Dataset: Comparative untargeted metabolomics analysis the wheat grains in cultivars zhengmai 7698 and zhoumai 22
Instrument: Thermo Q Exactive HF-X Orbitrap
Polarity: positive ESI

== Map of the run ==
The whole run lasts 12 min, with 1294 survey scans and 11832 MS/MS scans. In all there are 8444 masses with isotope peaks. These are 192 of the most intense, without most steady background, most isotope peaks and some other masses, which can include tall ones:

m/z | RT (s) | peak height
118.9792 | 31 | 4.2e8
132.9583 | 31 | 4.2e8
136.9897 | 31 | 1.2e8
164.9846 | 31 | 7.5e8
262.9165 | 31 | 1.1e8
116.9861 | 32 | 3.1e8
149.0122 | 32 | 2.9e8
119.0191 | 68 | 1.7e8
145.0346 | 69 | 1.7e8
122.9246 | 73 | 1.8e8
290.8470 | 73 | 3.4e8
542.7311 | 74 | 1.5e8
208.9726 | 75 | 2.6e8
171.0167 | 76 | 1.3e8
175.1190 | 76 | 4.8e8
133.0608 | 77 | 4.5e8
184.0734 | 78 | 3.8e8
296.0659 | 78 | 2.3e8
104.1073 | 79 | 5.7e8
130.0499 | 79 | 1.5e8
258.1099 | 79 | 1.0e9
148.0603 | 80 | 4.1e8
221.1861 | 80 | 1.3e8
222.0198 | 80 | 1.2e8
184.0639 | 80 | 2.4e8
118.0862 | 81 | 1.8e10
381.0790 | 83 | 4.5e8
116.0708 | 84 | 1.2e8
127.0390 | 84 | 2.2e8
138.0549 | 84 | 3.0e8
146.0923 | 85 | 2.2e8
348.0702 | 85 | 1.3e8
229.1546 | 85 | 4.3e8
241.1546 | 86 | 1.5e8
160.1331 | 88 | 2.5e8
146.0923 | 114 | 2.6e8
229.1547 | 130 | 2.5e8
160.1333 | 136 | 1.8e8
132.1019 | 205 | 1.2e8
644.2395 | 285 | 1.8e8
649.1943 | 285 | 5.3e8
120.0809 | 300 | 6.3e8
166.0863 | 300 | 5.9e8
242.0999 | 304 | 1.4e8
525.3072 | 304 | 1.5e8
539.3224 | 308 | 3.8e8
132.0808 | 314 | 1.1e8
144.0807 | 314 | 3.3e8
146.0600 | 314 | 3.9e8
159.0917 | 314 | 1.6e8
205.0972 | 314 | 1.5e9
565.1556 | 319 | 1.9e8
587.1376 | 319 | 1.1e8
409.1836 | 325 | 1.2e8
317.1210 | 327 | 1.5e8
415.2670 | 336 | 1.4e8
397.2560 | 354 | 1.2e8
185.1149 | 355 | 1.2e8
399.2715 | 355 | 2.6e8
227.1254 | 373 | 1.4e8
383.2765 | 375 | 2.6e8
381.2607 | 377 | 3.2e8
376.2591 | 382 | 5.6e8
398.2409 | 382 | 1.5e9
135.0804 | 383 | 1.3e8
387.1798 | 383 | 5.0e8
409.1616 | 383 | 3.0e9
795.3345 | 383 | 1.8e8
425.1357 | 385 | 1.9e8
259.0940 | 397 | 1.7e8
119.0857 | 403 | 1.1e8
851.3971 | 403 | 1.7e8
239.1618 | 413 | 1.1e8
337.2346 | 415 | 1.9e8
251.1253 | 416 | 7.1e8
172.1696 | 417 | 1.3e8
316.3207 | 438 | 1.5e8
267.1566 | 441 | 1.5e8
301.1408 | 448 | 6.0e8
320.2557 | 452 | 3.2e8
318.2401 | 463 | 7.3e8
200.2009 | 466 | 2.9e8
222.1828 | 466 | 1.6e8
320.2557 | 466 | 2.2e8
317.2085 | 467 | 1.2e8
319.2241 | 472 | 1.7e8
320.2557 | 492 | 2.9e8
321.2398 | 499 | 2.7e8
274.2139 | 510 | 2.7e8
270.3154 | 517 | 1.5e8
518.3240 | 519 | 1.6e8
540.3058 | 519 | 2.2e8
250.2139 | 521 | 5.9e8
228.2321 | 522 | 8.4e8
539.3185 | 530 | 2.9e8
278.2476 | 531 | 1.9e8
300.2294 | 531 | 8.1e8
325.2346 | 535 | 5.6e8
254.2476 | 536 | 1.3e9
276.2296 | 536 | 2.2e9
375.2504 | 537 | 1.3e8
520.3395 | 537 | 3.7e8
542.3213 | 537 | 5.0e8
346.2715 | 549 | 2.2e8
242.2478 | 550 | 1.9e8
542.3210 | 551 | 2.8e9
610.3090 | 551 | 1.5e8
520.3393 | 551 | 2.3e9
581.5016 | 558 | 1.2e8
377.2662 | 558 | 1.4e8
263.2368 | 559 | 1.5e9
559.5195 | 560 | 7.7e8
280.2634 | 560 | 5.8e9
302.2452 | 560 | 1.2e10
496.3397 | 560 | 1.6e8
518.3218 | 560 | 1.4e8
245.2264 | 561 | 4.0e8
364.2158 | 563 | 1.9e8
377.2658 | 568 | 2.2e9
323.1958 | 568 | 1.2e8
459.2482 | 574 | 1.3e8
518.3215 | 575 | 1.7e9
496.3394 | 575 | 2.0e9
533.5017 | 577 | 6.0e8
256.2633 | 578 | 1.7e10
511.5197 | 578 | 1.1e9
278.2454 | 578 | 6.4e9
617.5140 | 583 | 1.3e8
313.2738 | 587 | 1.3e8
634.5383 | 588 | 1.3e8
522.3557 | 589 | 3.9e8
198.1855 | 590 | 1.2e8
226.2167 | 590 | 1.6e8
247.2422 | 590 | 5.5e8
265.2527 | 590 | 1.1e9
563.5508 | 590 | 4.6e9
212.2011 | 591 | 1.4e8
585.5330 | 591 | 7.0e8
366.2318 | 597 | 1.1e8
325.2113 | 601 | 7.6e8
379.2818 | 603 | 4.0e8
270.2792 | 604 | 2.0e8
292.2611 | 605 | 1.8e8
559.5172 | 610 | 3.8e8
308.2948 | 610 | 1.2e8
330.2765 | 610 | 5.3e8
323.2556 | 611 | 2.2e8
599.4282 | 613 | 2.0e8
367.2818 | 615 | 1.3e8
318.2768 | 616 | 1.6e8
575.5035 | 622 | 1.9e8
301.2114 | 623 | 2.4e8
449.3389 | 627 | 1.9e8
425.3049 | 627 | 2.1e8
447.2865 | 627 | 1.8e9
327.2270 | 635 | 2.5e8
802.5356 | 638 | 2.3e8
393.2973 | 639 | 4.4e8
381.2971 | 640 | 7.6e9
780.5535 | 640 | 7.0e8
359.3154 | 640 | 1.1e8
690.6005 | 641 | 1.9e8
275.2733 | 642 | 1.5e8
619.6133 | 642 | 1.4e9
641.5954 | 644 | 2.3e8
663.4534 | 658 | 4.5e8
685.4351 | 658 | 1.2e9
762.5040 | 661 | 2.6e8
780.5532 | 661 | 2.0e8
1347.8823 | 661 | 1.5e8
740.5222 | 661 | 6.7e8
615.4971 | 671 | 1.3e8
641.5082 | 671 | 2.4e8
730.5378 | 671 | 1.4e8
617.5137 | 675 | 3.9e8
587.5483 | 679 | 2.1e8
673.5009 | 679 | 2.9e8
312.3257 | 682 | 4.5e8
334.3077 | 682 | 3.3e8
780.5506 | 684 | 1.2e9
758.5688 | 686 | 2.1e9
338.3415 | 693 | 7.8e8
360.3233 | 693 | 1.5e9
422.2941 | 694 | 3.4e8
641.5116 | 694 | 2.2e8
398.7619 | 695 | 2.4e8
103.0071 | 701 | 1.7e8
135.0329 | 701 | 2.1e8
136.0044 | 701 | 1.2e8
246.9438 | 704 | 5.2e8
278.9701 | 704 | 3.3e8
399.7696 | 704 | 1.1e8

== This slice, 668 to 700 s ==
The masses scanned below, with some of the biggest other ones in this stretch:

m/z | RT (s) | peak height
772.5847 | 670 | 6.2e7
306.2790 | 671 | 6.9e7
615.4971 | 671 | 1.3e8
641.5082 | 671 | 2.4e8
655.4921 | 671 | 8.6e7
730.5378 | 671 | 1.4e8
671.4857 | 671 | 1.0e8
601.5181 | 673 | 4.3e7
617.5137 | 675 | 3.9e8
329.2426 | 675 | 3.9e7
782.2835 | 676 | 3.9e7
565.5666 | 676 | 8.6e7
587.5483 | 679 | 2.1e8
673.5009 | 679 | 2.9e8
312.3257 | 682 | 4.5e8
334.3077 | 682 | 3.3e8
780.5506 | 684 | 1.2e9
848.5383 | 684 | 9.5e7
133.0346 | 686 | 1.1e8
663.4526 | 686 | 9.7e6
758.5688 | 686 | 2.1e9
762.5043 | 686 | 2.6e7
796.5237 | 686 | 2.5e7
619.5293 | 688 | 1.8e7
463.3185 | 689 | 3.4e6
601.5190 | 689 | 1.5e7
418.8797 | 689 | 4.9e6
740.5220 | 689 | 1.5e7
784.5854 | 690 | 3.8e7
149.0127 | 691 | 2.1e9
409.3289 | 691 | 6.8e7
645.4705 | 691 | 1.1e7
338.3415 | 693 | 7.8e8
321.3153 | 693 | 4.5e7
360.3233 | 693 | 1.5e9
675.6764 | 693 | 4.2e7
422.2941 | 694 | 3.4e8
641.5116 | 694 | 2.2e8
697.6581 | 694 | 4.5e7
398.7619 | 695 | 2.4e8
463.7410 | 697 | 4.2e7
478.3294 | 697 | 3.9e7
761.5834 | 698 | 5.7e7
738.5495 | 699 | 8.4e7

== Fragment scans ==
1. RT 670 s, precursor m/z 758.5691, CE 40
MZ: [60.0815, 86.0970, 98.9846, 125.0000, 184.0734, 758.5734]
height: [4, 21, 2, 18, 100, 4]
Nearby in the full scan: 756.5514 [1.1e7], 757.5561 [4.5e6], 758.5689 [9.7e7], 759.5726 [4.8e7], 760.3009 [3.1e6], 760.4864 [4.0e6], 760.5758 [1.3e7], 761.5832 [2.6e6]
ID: [M+H]+ of PC 34:2, C42H80NO8P (rule-based lipid annotation).
Peaks:
  86.0970 C5H12N+
  125.0000 C2H6O4P+
  184.0734 C5H15NO4P+
  758.5734 precursor

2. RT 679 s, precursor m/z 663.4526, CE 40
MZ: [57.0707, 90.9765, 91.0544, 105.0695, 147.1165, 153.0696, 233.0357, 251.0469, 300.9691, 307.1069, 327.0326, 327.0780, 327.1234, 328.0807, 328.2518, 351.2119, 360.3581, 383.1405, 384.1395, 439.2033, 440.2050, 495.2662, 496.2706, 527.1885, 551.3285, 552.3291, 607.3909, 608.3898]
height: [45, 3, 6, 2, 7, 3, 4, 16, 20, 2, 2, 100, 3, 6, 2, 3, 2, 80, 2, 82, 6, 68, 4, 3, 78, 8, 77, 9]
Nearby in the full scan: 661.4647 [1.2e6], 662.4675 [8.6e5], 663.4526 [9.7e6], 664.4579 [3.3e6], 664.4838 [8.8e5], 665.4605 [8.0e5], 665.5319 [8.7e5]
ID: Tentative: Tris(2,4-di-tert-butylphenyl)phosphate (C42H63O4P, [M+H]+), c1(OP(=O)(Oc2ccc(C(C)(C)C)cc2C(C)(C)C)Oc2ccc(C(C)(C)C)cc2C(C)(C)C)ccc(C(C)(C)C)cc1C(C)(C)C, or a close isomer. Class: Organic phosphoric acids and derivatives.
Peaks:
  327.0780 C18H16O4P+
  383.1405 C22H24O4P+
  439.2033 C26H32O4P+
  495.2662 C30H40O4P+ loss of C12H24
  551.3285 C34H48O4P+ loss of C8H16
  607.3909 C38H56O4P+ loss of C4H8

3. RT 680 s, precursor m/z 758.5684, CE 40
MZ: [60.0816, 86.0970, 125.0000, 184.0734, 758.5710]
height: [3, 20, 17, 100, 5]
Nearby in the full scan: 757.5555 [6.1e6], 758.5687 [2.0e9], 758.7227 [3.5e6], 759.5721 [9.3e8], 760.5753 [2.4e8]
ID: Lipid: PC 34:2 (C42H80NO8P, [M+H]+). Sum composition; the individual chains are not resolved.
Peaks:
  86.0970 C5H12N+
  125.0000 C2H6O4P+
  184.0734 C5H15NO4P+
  758.5710 precursor

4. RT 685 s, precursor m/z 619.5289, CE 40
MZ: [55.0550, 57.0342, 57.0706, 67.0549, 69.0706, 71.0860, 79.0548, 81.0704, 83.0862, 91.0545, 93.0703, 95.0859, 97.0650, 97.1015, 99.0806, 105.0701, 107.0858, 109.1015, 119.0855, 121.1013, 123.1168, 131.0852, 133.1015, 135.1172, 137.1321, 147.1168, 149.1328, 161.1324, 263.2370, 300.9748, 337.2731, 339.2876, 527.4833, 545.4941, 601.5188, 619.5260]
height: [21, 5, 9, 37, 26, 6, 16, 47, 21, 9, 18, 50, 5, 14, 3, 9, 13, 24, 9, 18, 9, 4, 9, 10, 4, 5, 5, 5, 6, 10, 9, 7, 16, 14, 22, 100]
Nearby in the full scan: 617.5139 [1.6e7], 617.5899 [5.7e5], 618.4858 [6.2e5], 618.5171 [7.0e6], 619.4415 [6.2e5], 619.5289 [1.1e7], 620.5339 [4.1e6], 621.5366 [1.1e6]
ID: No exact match. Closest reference: DG 36:2 ([M+H]+ 621.5453), shifted by -2.0157 (-H2). Likely C39H70O5, observed as [M+H]+. Suggests two fewer hydrogens (one more ring or double bond). Treat the relationship as a lead only.
Peaks:
  55.0550 C4H7+
  57.0342 C3H5O+
  57.0706 C4H9+
  67.0549 C5H7+
  69.0706 C5H9+
  71.0860 C5H11+
  79.0548 C6H7+
  81.0704 C6H9+
  83.0862 C6H11+
  91.0545 C7H7+
  93.0703 C7H9+
  95.0859 C7H11+
  97.0650 C6H9O+
  97.1015 C7H13+
  99.0806 C6H11O+
  105.0701 C8H9+
  107.0858 C8H11+
  109.1015 C8H13+
  119.0855 C9H11+
  121.1013 C9H13+
  123.1168 C9H15+
  131.0852 C10H11+
  133.1015 C10H13+
  135.1172 C10H15+
  137.1321 C10H17+
  147.1168 C11H15+
  149.1328 C11H17+
  161.1324 C12H17+
  619.5260 precursor

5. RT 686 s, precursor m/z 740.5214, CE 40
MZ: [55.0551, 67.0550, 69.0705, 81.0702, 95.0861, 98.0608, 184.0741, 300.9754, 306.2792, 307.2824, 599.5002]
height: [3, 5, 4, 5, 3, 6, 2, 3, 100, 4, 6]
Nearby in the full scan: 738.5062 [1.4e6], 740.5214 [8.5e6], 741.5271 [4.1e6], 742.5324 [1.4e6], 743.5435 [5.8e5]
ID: Tentatively LNAPE 18:2/N-18:2, CCCCCC=CCC=CCCCCCCCC(=O)NCCOP(=O)(O)OCC(O)COC(=O)CCCCCCCC=CCC=CCCCCC or a related isomer (C41H74NO8P, [M+H]+). (p = 0.61). Class: Glycerophospholipids.
Peaks:
  67.0550 C5H7+
  69.0705 C5H9+
  81.0702 C6H9+
  98.0608 C5H8NO+
  306.2792 C20H36NO+

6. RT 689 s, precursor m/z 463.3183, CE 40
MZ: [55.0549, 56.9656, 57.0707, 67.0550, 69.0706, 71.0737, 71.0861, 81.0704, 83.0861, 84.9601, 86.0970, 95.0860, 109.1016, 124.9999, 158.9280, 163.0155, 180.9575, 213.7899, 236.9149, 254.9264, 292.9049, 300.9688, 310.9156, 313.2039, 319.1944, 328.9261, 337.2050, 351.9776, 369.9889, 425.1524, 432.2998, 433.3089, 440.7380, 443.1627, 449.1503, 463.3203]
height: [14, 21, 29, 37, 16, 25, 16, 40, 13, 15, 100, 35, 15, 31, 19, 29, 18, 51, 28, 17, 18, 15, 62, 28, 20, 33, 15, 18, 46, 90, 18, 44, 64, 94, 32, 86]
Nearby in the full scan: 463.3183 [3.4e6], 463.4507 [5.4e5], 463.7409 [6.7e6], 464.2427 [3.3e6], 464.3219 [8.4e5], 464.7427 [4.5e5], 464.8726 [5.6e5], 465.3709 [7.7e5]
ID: Losses from the precursor: CH2O to 433.3089. By mass alone: 109.1016 C8H13+, 95.0860 C7H11+, 86.0970 C5H12N+, 83.0861 C6H11+, 81.0704 C6H9+, 71.0861 C5H11+, 69.0706 C5H9+, 67.0550 C5H7+, 57.0707 C4H9+, 55.0549 C4H7+. No formula scored well. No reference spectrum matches. The spectrum may be mixed.

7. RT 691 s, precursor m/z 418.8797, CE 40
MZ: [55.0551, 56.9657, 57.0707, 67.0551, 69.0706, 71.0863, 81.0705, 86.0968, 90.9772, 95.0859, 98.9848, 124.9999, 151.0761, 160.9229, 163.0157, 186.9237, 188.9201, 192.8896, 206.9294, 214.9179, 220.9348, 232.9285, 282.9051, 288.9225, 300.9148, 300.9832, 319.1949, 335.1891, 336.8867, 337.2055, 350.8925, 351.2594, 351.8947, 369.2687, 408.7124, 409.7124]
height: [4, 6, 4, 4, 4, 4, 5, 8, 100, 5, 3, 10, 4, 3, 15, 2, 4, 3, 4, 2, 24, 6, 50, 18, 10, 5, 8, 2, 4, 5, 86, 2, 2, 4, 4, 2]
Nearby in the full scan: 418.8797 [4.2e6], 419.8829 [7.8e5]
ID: Likely inorganic or metal-containing ion. (p = 0.80)

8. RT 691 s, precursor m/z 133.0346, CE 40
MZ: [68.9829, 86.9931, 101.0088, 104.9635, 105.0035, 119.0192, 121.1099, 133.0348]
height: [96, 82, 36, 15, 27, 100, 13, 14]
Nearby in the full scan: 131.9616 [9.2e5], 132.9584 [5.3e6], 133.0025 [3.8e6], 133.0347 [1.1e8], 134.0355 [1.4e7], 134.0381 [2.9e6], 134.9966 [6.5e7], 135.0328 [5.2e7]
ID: Likely magnesium adduct ion: MgC3H9O4+. (p = 0.97)

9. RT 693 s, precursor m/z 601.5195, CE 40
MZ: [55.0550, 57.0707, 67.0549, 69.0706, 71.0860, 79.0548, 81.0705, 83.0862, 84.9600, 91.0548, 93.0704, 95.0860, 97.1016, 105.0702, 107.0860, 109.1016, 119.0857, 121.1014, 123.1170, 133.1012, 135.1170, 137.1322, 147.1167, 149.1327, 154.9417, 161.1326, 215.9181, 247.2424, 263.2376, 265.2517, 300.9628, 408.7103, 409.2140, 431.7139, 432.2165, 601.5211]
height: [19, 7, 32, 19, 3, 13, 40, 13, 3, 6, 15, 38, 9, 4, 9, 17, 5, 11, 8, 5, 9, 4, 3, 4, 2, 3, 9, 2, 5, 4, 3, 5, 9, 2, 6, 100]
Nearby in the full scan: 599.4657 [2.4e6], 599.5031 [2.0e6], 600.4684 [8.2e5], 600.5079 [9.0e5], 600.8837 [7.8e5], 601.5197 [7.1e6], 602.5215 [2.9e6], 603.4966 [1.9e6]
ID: Appears at about the same time as scan 4, and together they fit one molecule, C39H70O5, as [M+H]+ there and [M+H-H2O]+ here. That would make the ion C39H69O4+.
Peaks:
  55.0550 C4H7+
  57.0707 C4H9+
  67.0549 C5H7+
  69.0706 C5H9+
  71.0860 C5H11+
  79.0548 C6H7+
  81.0705 C6H9+
  83.0862 C6H11+
  91.0548 C7H7+
  93.0704 C7H9+
  95.0860 C7H11+
  97.1016 C7H13+
  105.0702 C8H9+
  107.0860 C8H11+
  109.1016 C8H13+
  119.0857 C9H11+
  121.1014 C9H13+
  123.1170 C9H15+
  133.1012 C10H13+
  135.1170 C10H15+
  137.1322 C10H17+
  147.1167 C11H15+
  149.1327 C11H17+
  161.1326 C12H17+
  247.2424 C18H31+
  263.2376 C18H31O+
  601.5211 precursor

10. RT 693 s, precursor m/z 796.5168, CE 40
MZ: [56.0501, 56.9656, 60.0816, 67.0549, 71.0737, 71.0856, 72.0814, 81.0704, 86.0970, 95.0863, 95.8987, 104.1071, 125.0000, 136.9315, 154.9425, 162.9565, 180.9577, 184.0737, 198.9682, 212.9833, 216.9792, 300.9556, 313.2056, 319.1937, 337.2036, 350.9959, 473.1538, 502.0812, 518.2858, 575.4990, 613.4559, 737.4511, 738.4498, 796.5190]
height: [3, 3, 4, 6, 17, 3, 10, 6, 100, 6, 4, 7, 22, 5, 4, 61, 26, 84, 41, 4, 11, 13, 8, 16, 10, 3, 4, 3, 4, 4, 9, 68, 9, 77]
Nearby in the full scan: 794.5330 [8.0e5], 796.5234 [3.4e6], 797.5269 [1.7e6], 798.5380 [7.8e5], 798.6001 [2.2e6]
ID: This mass peaks at the same time as that of scan 1, and together they fit one molecule, C42H80NO8P, as [M+H]+ there and [M+K]+ here. Going by this scan only: By mass alone: 104.1071 C5H14NO+, 95.0863 C7H11+, 86.0970 C5H12N+, 81.0704 C6H9+, 72.0814 C4H10N+, 67.0549 C5H7+. No formula scored well. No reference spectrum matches.

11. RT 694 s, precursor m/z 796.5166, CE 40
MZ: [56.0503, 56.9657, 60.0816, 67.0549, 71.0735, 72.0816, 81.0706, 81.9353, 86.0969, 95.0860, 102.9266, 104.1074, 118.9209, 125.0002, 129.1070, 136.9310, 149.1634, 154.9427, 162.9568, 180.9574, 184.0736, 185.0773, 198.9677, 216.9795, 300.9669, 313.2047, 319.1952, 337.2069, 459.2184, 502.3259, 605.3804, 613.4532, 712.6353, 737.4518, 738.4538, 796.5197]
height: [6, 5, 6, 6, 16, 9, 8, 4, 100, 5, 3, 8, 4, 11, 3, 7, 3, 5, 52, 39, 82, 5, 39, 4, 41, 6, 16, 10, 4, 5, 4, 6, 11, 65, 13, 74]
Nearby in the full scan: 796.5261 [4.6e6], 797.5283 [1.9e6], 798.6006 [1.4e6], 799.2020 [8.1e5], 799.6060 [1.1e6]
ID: This mass peaks at the same time as that of scan 1, and together they fit one molecule, C42H80NO8P, as [M+H]+ there and [M+K]+ here. Going by this scan only: By mass alone: 104.1074 C5H14NO+, 86.0969 C5H12N+, 81.0706 C6H9+, 72.0816 C4H10N+, 67.0549 C5H7+, 60.0816 C3H10N+, 56.0503 C3H6N+. No formula scored well. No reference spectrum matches.

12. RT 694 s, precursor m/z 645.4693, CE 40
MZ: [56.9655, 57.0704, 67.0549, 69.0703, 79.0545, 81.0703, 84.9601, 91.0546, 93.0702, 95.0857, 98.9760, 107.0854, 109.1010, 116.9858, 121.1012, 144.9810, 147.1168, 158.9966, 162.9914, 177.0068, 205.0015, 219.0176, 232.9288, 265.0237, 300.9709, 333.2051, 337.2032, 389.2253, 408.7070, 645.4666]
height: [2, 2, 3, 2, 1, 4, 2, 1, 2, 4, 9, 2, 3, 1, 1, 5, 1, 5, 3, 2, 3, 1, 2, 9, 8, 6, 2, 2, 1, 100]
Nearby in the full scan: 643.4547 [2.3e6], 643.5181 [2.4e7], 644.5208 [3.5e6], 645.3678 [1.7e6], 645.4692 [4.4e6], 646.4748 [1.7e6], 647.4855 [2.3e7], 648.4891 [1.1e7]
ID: By mass alone: 147.1168 C11H15+, 121.1012 C9H13+, 109.1010 C8H13+, 107.0854 C8H11+, 95.0857 C7H11+, 93.0702 C7H9+, 91.0546 C7H7+, 81.0703 C6H9+, 79.0545 C6H7+, 69.0703 C5H9+, 67.0549 C5H7+, 57.0704 C4H9+. No formula scored well. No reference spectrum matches.

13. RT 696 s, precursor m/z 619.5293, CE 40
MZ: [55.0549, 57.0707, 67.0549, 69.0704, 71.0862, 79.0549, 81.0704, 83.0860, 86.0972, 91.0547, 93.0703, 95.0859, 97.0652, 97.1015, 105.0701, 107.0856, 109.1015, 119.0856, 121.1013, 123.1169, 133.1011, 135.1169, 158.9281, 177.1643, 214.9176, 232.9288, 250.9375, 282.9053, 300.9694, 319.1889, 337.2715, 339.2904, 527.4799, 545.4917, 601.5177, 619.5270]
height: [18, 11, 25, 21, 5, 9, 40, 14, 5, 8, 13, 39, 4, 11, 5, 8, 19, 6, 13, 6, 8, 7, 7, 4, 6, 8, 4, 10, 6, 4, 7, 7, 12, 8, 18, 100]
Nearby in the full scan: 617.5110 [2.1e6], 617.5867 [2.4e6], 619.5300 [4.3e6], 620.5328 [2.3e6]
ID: By mass alone: 135.1169 C10H15+, 133.1011 C10H13+, 123.1169 C9H15+, 121.1013 C9H13+, 119.0856 C9H11+, 109.1015 C8H13+, 107.0856 C8H11+, 105.0701 C8H9+, 97.1015 C7H13+, 97.0652 C6H9O+, 95.0859 C7H11+, 93.0703 C7H9+, 91.0547 C7H7+, 86.0972 C5H12N+, 83.0860 C6H11+, 81.0704 C6H9+, 79.0549 C6H7+, 71.0862 C5H11+, 69.0704 C5H9+, 67.0549 C5H7+, 57.0707 C4H9+, 55.0549 C4H7+. No formula scored well. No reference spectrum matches.

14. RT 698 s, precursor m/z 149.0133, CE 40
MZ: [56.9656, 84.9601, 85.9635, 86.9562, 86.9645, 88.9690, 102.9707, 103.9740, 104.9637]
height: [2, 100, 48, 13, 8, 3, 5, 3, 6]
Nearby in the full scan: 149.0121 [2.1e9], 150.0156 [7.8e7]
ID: Likely inorganic or metal-containing ion. (p = 0.80)

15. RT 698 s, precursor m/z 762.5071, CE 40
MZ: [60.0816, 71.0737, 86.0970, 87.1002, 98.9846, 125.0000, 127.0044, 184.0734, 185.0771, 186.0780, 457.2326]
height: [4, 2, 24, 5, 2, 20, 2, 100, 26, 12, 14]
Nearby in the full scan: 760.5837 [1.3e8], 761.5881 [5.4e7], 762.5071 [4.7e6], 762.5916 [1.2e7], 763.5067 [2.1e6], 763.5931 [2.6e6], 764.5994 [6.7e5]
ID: This mass peaks at the same time as that of scan 5, and the two masses fit one molecule, C41H74NO8P, as [M+H]+ there and [M+Na]+ here. The ion is then C41H74NNaO8P+.
Peaks:
  60.0816 C3H10N+
  86.0970 C5H12N+
  457.2326 C21H39NaO7P+

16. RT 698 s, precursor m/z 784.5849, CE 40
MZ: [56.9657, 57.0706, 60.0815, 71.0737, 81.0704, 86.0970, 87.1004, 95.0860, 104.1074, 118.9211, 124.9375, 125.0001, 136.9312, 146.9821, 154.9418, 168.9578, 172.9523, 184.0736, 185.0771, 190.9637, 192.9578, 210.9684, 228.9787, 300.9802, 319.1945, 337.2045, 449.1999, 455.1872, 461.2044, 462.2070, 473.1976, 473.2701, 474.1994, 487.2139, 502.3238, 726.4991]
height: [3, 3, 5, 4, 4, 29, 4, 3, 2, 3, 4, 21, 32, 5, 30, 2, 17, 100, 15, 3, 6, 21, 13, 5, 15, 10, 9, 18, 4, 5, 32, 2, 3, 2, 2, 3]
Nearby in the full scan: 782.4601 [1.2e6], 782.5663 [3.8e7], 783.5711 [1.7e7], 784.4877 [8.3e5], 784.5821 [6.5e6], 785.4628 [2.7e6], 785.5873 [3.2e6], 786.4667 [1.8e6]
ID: Likely the lipid PC 36:3 (C44H82NO8P, [M+H]+). (p = 0.75).
Peaks:
  60.0815 C3H10N+
  86.0970 C5H12N+
  125.0001 C2H6O4P+
  172.9523 C4NO5P+•
  184.0736 C5H15NO4P+
  228.9787 C7H4NO6P+•
  319.1945 C22H25NO+•

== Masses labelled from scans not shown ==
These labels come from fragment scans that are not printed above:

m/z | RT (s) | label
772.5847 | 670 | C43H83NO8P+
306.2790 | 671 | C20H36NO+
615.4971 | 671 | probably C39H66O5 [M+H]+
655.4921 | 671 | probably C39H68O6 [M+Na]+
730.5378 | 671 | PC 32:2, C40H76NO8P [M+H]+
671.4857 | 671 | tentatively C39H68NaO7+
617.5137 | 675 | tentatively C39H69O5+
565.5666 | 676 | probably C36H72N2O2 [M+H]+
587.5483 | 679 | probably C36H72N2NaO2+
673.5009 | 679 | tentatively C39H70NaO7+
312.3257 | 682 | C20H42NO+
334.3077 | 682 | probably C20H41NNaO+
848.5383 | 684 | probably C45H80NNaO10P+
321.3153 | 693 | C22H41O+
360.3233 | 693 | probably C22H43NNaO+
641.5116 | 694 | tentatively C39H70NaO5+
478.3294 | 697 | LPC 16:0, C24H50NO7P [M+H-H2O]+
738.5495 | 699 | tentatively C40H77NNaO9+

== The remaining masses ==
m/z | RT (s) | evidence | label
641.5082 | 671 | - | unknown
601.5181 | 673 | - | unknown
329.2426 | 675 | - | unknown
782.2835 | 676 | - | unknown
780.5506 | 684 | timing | probably [M+Na]+ of the molecule that gives 758.5688 (PC 34:2)
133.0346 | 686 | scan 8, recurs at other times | probably a magnesium adduct ion (perhaps background, or a peak's tail)
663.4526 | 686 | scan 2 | tentatively Tris(2,4-di-tert-butylphenyl)phosphate or an isomer, C42H63O4P [M+H]+, usually a lab contaminant
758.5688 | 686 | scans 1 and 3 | PC 34:2, C42H80NO8P [M+H]+
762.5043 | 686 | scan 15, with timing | probably [M+Na]+ of the molecule that gives 740.5220 (tentatively LNAPE 18:2/N-18:2 or an isomer)
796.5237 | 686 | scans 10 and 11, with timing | probably [M+K]+ of the molecule that gives 758.5688 (PC 34:2)
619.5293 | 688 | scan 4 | probably C39H70O5 [M+H]+
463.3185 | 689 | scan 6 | unknown
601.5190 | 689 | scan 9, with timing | probably [M+H-H2O]+ of the molecule that gives 619.5293 (C39H70O5)
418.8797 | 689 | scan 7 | probably an inorganic or metal-containing ion
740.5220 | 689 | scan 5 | tentatively LNAPE 18:2/N-18:2 or an isomer, C41H74NO8P [M+H]+
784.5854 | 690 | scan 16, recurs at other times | likely PC 36:3, C44H82NO8P [M+H]+ (perhaps background, or a peak's tail)
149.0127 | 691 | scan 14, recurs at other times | probably an inorganic or metal-containing ion (perhaps background, or a peak's tail)
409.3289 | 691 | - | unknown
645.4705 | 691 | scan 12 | unknown
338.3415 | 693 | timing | probably [M+H]+ of the molecule that gives 360.3233 (C22H43NO)
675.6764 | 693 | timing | probably [2M+H]+ of the molecule that gives 360.3233 (C22H43NO)
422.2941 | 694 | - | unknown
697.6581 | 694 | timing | probably [2M+Na]+ of the molecule that gives 360.3233 (C22H43NO)
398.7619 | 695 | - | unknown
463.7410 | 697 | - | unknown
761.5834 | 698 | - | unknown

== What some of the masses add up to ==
- At 686 s, 3 masses probably come from one molecule, PC 34:2 (C42H80NO8P): 758.5688 [M+H]+, 780.5506 [M+Na]+ and 796.5237 [M+K]+.
- At 688 s, 2 masses probably come from one molecule, C39H70O5: 619.5293 [M+H]+ and 601.5190 [M+H-H2O]+.
- At 689 s, 2 masses probably come from one molecule, tentatively LNAPE 18:2/N-18:2 or an isomer (C41H74NO8P): 740.5220 [M+H]+ and 762.5043 [M+Na]+.
- At 693 s, 4 masses probably come from one molecule, C22H43NO: 360.3233 [M+Na]+, 338.3415 [M+H]+, 675.6764 [2M+H]+ and 697.6581 [2M+Na]+.